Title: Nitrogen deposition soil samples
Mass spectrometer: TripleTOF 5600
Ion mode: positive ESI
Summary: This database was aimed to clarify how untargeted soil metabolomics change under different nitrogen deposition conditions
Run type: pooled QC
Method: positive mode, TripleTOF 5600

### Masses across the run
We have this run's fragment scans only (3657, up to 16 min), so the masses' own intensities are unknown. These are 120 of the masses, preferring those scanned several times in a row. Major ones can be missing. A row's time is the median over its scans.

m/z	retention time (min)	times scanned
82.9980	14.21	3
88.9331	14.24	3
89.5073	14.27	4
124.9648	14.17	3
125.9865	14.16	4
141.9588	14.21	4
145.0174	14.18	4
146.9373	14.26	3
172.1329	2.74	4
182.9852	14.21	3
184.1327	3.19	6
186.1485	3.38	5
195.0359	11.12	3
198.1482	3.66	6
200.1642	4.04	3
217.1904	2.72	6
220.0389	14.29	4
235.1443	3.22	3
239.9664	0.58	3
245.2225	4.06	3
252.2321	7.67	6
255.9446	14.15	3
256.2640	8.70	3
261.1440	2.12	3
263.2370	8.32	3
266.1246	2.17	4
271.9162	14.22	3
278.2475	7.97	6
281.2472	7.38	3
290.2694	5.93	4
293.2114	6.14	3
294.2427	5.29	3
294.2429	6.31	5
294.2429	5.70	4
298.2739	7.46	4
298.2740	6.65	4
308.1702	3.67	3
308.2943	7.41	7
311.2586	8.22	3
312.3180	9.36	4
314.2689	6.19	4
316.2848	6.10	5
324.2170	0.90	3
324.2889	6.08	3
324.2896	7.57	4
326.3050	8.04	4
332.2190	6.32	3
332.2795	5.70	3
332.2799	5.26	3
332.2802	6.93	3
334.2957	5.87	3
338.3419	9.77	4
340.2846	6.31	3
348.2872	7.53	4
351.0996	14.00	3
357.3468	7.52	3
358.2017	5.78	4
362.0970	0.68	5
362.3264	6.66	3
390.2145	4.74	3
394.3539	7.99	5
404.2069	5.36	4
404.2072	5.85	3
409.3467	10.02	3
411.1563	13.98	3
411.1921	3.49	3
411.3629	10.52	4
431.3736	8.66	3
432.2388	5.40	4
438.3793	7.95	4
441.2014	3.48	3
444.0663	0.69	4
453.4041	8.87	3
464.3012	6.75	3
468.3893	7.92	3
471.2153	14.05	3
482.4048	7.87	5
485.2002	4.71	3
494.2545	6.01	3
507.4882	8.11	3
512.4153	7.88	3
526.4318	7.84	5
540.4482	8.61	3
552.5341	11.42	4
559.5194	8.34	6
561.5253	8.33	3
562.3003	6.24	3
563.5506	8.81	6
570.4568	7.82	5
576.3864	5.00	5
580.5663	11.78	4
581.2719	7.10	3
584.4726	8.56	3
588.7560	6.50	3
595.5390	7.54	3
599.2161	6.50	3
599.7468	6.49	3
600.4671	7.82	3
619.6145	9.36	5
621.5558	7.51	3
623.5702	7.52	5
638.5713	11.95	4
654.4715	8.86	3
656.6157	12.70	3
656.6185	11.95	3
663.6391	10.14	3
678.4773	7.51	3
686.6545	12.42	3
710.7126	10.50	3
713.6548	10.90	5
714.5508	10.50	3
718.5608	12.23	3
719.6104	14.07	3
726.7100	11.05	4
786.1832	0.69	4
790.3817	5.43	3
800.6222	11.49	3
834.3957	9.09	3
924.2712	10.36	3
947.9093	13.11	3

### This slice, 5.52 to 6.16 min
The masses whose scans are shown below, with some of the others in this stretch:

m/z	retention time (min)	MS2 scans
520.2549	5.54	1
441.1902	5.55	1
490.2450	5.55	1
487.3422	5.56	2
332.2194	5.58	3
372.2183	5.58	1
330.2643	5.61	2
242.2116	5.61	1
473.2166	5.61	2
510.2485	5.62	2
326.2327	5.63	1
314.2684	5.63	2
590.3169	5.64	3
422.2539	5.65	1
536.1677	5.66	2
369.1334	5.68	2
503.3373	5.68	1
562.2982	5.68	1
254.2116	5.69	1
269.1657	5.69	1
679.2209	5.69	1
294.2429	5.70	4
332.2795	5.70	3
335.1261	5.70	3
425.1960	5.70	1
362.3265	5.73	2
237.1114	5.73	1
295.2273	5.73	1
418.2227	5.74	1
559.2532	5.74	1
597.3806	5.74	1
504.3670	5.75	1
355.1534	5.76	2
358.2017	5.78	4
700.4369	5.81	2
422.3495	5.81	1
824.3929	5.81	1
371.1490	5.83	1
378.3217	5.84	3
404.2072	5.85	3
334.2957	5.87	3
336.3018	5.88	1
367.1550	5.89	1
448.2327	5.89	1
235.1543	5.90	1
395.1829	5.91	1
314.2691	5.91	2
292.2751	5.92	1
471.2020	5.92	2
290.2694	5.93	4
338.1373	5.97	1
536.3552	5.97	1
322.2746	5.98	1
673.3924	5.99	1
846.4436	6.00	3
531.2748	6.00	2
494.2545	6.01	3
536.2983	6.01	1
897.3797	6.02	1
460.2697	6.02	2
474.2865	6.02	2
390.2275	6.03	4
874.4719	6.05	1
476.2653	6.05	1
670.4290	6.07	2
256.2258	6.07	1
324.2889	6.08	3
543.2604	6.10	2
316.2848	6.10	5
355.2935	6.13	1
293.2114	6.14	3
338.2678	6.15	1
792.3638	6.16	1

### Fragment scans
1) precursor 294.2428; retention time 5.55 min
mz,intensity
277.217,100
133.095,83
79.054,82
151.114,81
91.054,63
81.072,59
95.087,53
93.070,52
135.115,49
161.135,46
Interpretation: Composition C18H32NO2+; not identified further. Much of the strong signal is not assigned to this ion.

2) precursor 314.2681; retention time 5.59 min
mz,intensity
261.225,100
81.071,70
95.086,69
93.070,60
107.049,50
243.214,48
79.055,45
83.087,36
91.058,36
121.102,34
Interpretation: Composition C18H36NO3+; not identified further. Much of the strong signal is not assigned to this ion.

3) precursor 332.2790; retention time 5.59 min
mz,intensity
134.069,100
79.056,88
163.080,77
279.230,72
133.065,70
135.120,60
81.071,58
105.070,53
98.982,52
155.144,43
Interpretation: Best ion formula, uncertain: C18H38NO4+.

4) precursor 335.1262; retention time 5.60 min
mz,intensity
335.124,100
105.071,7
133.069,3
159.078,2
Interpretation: Best ion formula, uncertain: C19H20NaO4+. Confidence 0.71.
Annotated peaks:
  105.071 C8H9+
  159.078 C9H12NaO+
  335.124 C19H20NaO4+ (precursor)
Ranked candidates for C19H20O4 [M+Na]+:
  2-phenylethyl (E)-3-(3,4-dimethoxyphenyl)prop-2-enoate, COc1ccc(C=CC(=O)OCCc2ccccc2)cc1OC (0.10)
  other (0.90)

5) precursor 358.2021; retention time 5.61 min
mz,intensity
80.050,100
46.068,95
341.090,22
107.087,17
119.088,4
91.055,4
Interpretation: Best ion formula, uncertain: C21H28NO4+. Much of the strong signal is not assigned to this ion.

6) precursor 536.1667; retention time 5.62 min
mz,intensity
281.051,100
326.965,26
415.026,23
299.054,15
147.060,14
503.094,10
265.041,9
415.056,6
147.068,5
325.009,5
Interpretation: Likely siloxane background ion. A better scan would help confirm this. Confidence 0.93.

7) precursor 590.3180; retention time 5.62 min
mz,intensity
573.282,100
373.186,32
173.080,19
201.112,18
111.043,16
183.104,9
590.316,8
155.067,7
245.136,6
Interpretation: C28H48NO12+; most likely C28H44O12 as [M+NH4]+. No structure assigned.

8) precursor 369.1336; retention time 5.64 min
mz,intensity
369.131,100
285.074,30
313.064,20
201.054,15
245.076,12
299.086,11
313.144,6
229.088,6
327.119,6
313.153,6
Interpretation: Best ion formula, uncertain: C21H21O6+.

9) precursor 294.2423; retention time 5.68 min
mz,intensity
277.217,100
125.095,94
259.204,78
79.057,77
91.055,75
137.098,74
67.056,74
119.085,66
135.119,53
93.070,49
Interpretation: Composition C18H32NO2+; not identified further.

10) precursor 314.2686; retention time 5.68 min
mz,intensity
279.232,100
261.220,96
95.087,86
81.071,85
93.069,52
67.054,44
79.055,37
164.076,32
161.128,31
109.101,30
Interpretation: Composition C18H36NO3+; not identified further. A better scan would help confirm this.

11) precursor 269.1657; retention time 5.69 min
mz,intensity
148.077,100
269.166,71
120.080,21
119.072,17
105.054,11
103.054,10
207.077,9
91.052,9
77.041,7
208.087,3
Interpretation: C17H21N2O+; most likely C17H20N2O as [M+H]+. No structure assigned. Confidence 0.89. Class: Benzene and substituted derivatives.
Annotated peaks:
  103.054 C8H7+
  120.080 C8H10N+
  148.077 C9H10NO+
  269.166 C17H21N2O+ (precursor)
Ranked candidates for C17H20N2O [M+H]+:
  Michler`s ketone, CN(C)c1ccc(C(=O)c2ccc(N(C)C)cc2)cc1 (0.19)
  other (0.81)

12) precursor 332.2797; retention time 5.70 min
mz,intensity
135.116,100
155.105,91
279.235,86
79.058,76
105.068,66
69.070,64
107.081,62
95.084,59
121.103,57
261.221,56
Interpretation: Best ion formula, uncertain: C18H38NO4+. Much of the strong signal is not assigned to this ion.

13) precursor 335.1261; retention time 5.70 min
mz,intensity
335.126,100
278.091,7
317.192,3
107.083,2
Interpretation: Best ion formula, uncertain: C19H20NaO4+. Confidence 0.52.
Annotated peaks:
  278.091 C16H15NaO3+•
  335.126 C19H20NaO4+ (precursor)
Ranked candidates for C19H20O4 [M+Na]+:
  [4-(4-cyclohexylidene-5-oxofuran-2-yl)phenyl] propanoate, CCC(=O)Oc1ccc(C2=CC(=C3CCCCC3)C(=O)O2)cc1 (0.11)
  other (0.89)

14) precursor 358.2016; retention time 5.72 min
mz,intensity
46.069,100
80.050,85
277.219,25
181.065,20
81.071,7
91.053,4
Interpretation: Best ion formula, uncertain: C21H28NO4+. A better scan would help confirm this. Much of the strong signal is not assigned to this ion.

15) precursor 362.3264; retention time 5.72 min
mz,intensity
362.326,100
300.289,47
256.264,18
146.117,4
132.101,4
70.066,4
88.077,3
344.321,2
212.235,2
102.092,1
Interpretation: Tentatively CCCCCCCCCCCCN(CCOCCO)CCOCCO or a related isomer (C20H43NO4, [M+H]+). Confidence 0.55. Class: Organonitrogen compounds.
Annotated peaks:
  70.066 C4H8N+
  88.077 C4H10NO+
  132.101 C6H14NO2+
  146.117 C7H16NO2+
  256.264 C16H34NO+
  300.289 C18H38NO2+ (C2H6O2 lost)
  362.326 C20H44NO4+ (precursor)

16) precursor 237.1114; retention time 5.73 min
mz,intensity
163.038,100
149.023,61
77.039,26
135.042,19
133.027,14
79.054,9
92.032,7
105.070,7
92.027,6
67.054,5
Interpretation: C13H17O4+; most likely C13H16O4 as [M+H]+. No structure assigned. Confidence 0.99. Class: Benzene and substituted derivatives.
Annotated peaks:
  67.054 C5H7+
  77.039 C6H5+
  79.054 C6H7+
  105.070 C8H9+
  149.023 C8H5O3+ (C5H12O lost)
  163.038 C9H7O3+ (C4H10O lost)
Ranked candidates for C13H16O4 [M+H]+:
  Butyl methyl phthalate, CCCCOC(=O)c1ccccc1C(=O)OC (0.34)
  other (0.66)

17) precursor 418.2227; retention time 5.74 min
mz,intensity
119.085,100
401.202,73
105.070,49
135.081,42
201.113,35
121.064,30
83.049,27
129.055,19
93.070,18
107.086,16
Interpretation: Composition C23H32NO6+; not identified further. Confidence 0.96.
Annotated peaks:
  83.049 C5H7O+
  93.070 C7H9+
  105.070 C8H9+
  107.086 C8H11+
  119.085 C9H11+
  121.064 C8H9O+
  129.055 C6H9O3+
  135.081 C9H11O+
  201.113 C10H17O4+
Ranked candidates for C23H28O6 [M+NH4]+:
  Cc1ccc(C2OCC3OC(c4ccc(C)c(C)c4)OC(C(O)CO)C3O2)cc1 (0.05)
  CCc1ccc(C2OC3COC(c4ccc(C)cc4)OC3C(C(O)CO)O2)cc1 (0.05)
  other (0.90)

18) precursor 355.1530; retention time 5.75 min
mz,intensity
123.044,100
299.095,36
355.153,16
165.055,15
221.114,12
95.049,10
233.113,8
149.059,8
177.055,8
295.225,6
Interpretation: C21H23O5+; most likely C21H22O5 as [M+H]+. No structure assigned. A better scan would help confirm this. Confidence 0.71.
Annotated peaks:
  95.049 C6H7O+
  123.044 C7H7O2+
  149.059 C9H9O2+
  165.055 C9H9O3+
  177.055 C10H9O3+
  355.153 C21H23O5+ (precursor)

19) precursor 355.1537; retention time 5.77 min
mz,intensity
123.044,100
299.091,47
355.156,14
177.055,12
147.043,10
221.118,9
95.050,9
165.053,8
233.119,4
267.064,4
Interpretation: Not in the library, but it fragments like Preglabridin (CC(C)=CCc1c(O)ccc2c1OCC(c1ccc(O)cc1O)C2) offset by +27.9949 = +CO. That gives C21H22O5 ([M+H]+). The link is tentative.
Annotated peaks:
  95.050 C6H7O+
  123.044 C7H7O2+
  177.055 C10H9O3+
  299.091 C17H15O5+ (C4H8 lost)
  355.156 C21H23O5+ (precursor)

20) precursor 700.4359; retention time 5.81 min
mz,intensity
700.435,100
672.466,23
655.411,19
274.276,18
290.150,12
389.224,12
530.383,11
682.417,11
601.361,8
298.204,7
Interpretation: No annotation.

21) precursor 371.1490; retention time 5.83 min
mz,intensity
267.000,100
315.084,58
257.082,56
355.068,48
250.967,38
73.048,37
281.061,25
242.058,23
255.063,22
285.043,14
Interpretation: Best ion formula, uncertain: C21H23O6+. Much of the strong signal is not assigned to this ion.

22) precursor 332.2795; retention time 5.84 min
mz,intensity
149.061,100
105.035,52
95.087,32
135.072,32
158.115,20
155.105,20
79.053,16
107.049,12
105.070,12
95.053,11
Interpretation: Best ion formula, uncertain: C18H38NO4+. A better scan would help confirm this.

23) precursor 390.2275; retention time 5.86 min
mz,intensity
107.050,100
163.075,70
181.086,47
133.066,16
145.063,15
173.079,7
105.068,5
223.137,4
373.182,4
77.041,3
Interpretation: C22H32NO5+; most likely C22H28O5 as [M+NH4]+. No structure assigned. Confidence 0.89. Class: Benzene and substituted derivatives.
Annotated peaks:
  107.050 C7H7O+
  133.066 C9H9O+
  163.075 C10H11O2+
  181.086 C10H13O3+
Ranked candidates for C22H28O5 [M+NH4]+:
  CC(C)OCC(O)COc1ccc(Cc2ccc(OCC3CO3)cc2)cc1 (in silico) (0.16)
  other (0.84)

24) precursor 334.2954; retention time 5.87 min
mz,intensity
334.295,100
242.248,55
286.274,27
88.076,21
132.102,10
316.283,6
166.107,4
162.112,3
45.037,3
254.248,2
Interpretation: C18H40NO4+; most likely C18H39NO4 as [M+H]+. No structure assigned. Confidence 0.93. Class: Organonitrogen compounds.
Annotated peaks:
  88.076 C4H10NO+
  132.102 C6H14NO2+
  162.112 C7H16NO3+
  166.107 C6H16NO4+
  242.248 C15H32NO+ (C3H8O3 lost)
  254.248 C16H32NO+
  286.274 C17H36NO2+ (CH4O2 lost)
  316.283 C18H38NO3+ (H2O lost)
  334.295 C18H40NO4+ (precursor)
Ranked candidates for C18H39NO4 [M+H]+:
  CCCCCCCCCCCC[N+]([O-])(CCO)CCOCCO (in silico) (0.12)
  3-[2,3-dihydroxypropyl(dodecyl)amino]propane-1,2-diol, CCCCCCCCCCCCN(CC(O)CO)CC(O)CO (0.11)
  other (0.77)

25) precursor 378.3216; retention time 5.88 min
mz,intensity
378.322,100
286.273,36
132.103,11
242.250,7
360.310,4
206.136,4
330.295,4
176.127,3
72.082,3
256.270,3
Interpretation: Composition C20H44NO5+; not identified further. A better scan would help confirm this. Confidence 0.95.
Annotated peaks:
  72.082 C4H10N+
  132.103 C6H14NO2+
  286.273 C17H36NO2+ (C3H8O3 lost)
  360.310 C20H42NO4+ (H2O lost)
  378.322 C20H44NO5+ (precursor)
Ranked candidates for C20H44NO5 [M]+:
  CCCCCCCCCCCC[N+](CCO)(CC(O)CO)CC(O)CO (in silico) (0.18)
  other (0.82)

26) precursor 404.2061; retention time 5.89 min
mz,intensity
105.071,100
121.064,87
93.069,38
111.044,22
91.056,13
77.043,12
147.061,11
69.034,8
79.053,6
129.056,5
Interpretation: Best ion formula, uncertain: C22H30NO6+. This ion alone may not settle the call. Confidence 0.90.
Annotated peaks:
  69.034 C4H5O+
  93.069 C7H9+
  111.044 C6H7O2+
  121.064 C8H9O+

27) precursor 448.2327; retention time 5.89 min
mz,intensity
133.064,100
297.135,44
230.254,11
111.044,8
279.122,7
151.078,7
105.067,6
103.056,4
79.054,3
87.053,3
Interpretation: Composition C24H34NO7+; not identified further. Confidence 0.96. Class: Benzene and substituted derivatives.
Annotated peaks:
  111.044 C6H7O2+
  133.064 C9H9O+
  279.122 C15H19O5+

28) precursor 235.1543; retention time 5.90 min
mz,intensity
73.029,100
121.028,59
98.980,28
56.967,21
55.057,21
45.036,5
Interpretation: Best ion formula, uncertain: C11H23O5+.

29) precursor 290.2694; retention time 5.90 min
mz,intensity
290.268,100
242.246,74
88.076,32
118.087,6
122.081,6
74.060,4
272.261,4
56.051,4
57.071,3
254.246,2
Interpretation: Composition C16H36NO3+; not identified further. A better scan would help confirm this.

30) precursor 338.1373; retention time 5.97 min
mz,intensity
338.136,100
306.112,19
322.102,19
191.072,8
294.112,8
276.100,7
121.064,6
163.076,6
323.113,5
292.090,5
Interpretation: Composition C20H20NO4+; not identified further. Confidence 1.00.
Annotated peaks:
  121.064 C8H9O+
  163.076 C10H11O2+
  191.072 C14H9N+•
  294.112 C18H16NO3+ (C2H4O lost)
  306.112 C19H16NO3+ (CH4O lost)
  323.113 C19H17NO4+•
  338.136 C20H20NO4+ (precursor)

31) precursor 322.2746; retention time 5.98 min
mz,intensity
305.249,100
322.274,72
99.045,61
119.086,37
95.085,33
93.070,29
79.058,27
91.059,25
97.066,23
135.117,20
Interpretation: Composition C20H36NO2+; not identified further. Confidence 1.00.
Annotated peaks:
  93.070 C7H9+
  95.085 C7H11+
  99.045 C5H7O2+
  119.086 C9H11+
  135.117 C10H15+
  305.249 C20H33O2+ (NH3 lost)
  322.274 C20H36NO2+ (precursor)
Ranked candidates:
  rosiptor, C=C1CCC2C(CN)C(C3(C)CCC(O)CC3CO)CCC12C as [M+H]+ (0.07)
  mestanolone, CC12CCC(=O)CC1CCC1C2CCC2(C)C1CCC2(C)O as [M+NH4]+ (0.03)
  other (0.90)

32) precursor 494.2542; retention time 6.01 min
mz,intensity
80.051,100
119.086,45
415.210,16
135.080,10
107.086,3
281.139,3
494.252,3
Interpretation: Formula candidates: C29H36NO6+ 0.52. Top candidate: [M+H]+ of C29H35NO6. Assuming C29H36NO6+: peaks explained: 415.210 C24H31O6+, 135.080 C9H11O+, 119.086 C9H11+, 80.051 C5H6N+.

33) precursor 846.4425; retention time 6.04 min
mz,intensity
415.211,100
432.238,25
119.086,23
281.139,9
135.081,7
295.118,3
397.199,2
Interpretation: Fragments with one fitting formula: 135.081 C9H11O+, 119.086 C9H11+.

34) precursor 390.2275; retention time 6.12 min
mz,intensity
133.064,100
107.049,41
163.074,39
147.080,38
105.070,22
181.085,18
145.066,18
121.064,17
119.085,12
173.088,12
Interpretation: Composition C22H32NO5+; not identified further. Confidence 0.99.
Annotated peaks:
  105.070 C8H9+
  107.049 C7H7O+
  119.085 C9H11+
  121.064 C8H9O+
  133.064 C9H9O+
  145.066 C10H9O+
  147.080 C10H11O+
  163.074 C10H11O2+
  181.085 C10H13O3+

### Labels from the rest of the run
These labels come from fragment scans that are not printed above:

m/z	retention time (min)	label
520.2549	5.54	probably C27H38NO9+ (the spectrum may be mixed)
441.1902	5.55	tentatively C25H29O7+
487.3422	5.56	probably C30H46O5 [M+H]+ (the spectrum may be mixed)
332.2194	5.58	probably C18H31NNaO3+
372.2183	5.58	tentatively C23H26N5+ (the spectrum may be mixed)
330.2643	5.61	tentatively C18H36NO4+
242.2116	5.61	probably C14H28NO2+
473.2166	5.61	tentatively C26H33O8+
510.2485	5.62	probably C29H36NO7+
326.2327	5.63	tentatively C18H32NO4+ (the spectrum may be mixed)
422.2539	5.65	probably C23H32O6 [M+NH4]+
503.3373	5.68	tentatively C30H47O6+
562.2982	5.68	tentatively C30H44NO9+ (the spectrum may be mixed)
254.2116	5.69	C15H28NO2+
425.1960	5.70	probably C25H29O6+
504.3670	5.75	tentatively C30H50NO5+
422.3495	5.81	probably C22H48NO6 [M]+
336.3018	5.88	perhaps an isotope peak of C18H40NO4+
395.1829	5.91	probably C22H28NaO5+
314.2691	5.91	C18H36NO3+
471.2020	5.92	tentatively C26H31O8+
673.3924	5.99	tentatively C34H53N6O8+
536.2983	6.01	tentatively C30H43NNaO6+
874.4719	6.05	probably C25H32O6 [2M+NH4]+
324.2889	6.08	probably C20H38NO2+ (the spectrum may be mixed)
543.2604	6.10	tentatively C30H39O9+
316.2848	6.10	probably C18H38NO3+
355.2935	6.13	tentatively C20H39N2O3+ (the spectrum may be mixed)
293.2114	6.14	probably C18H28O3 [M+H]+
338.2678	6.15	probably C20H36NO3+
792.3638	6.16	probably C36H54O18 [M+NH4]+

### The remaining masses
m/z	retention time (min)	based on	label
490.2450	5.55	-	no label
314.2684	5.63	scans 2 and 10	probably C18H36NO3+ (the spectrum may be mixed)
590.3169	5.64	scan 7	probably C28H44O12 [M+NH4]+
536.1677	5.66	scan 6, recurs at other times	probably a siloxane background ion (perhaps background, or a peak's tail)
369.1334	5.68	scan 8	tentatively C21H21O6+
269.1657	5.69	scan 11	probably C17H20N2O [M+H]+
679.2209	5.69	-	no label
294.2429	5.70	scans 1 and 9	probably C18H32NO2+ (the spectrum may be mixed)
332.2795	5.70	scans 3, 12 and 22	tentatively C18H38NO4+
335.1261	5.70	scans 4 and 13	tentatively C19H20NaO4+
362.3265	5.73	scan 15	tentatively CCCCCCCCCCCCN(CCOCCO)CCOCCO or an isomer, C20H43NO4 [M+H]+, usually a lab contaminant
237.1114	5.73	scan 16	probably C13H16O4 [M+H]+
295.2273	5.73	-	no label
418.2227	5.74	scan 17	C23H32NO6+
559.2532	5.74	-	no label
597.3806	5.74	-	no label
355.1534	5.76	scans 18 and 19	probably C21H22O5 [M+H]+
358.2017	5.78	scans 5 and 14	tentatively C21H28NO4+ (the spectrum may be mixed)
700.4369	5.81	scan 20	no label
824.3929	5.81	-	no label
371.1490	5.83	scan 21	tentatively C21H23O6+ (the spectrum may be mixed)
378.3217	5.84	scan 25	probably C20H44NO5+
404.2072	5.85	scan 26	tentatively C22H30NO6+
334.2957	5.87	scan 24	probably C18H39NO4 [M+H]+
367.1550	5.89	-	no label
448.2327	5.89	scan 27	C24H34NO7+
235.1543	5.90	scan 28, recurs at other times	tentatively C11H23O5+ (perhaps background, or a peak's tail)
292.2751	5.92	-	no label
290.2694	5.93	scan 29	probably C16H36NO3+
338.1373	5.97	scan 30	C20H20NO4+
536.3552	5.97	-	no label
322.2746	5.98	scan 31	C20H36NO2+
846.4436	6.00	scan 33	no label
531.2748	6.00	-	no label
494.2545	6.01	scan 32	no label
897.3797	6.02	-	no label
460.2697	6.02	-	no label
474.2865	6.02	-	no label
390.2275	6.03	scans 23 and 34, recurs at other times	probably C22H28O5 [M+NH4]+ (perhaps background, or a peak's tail)
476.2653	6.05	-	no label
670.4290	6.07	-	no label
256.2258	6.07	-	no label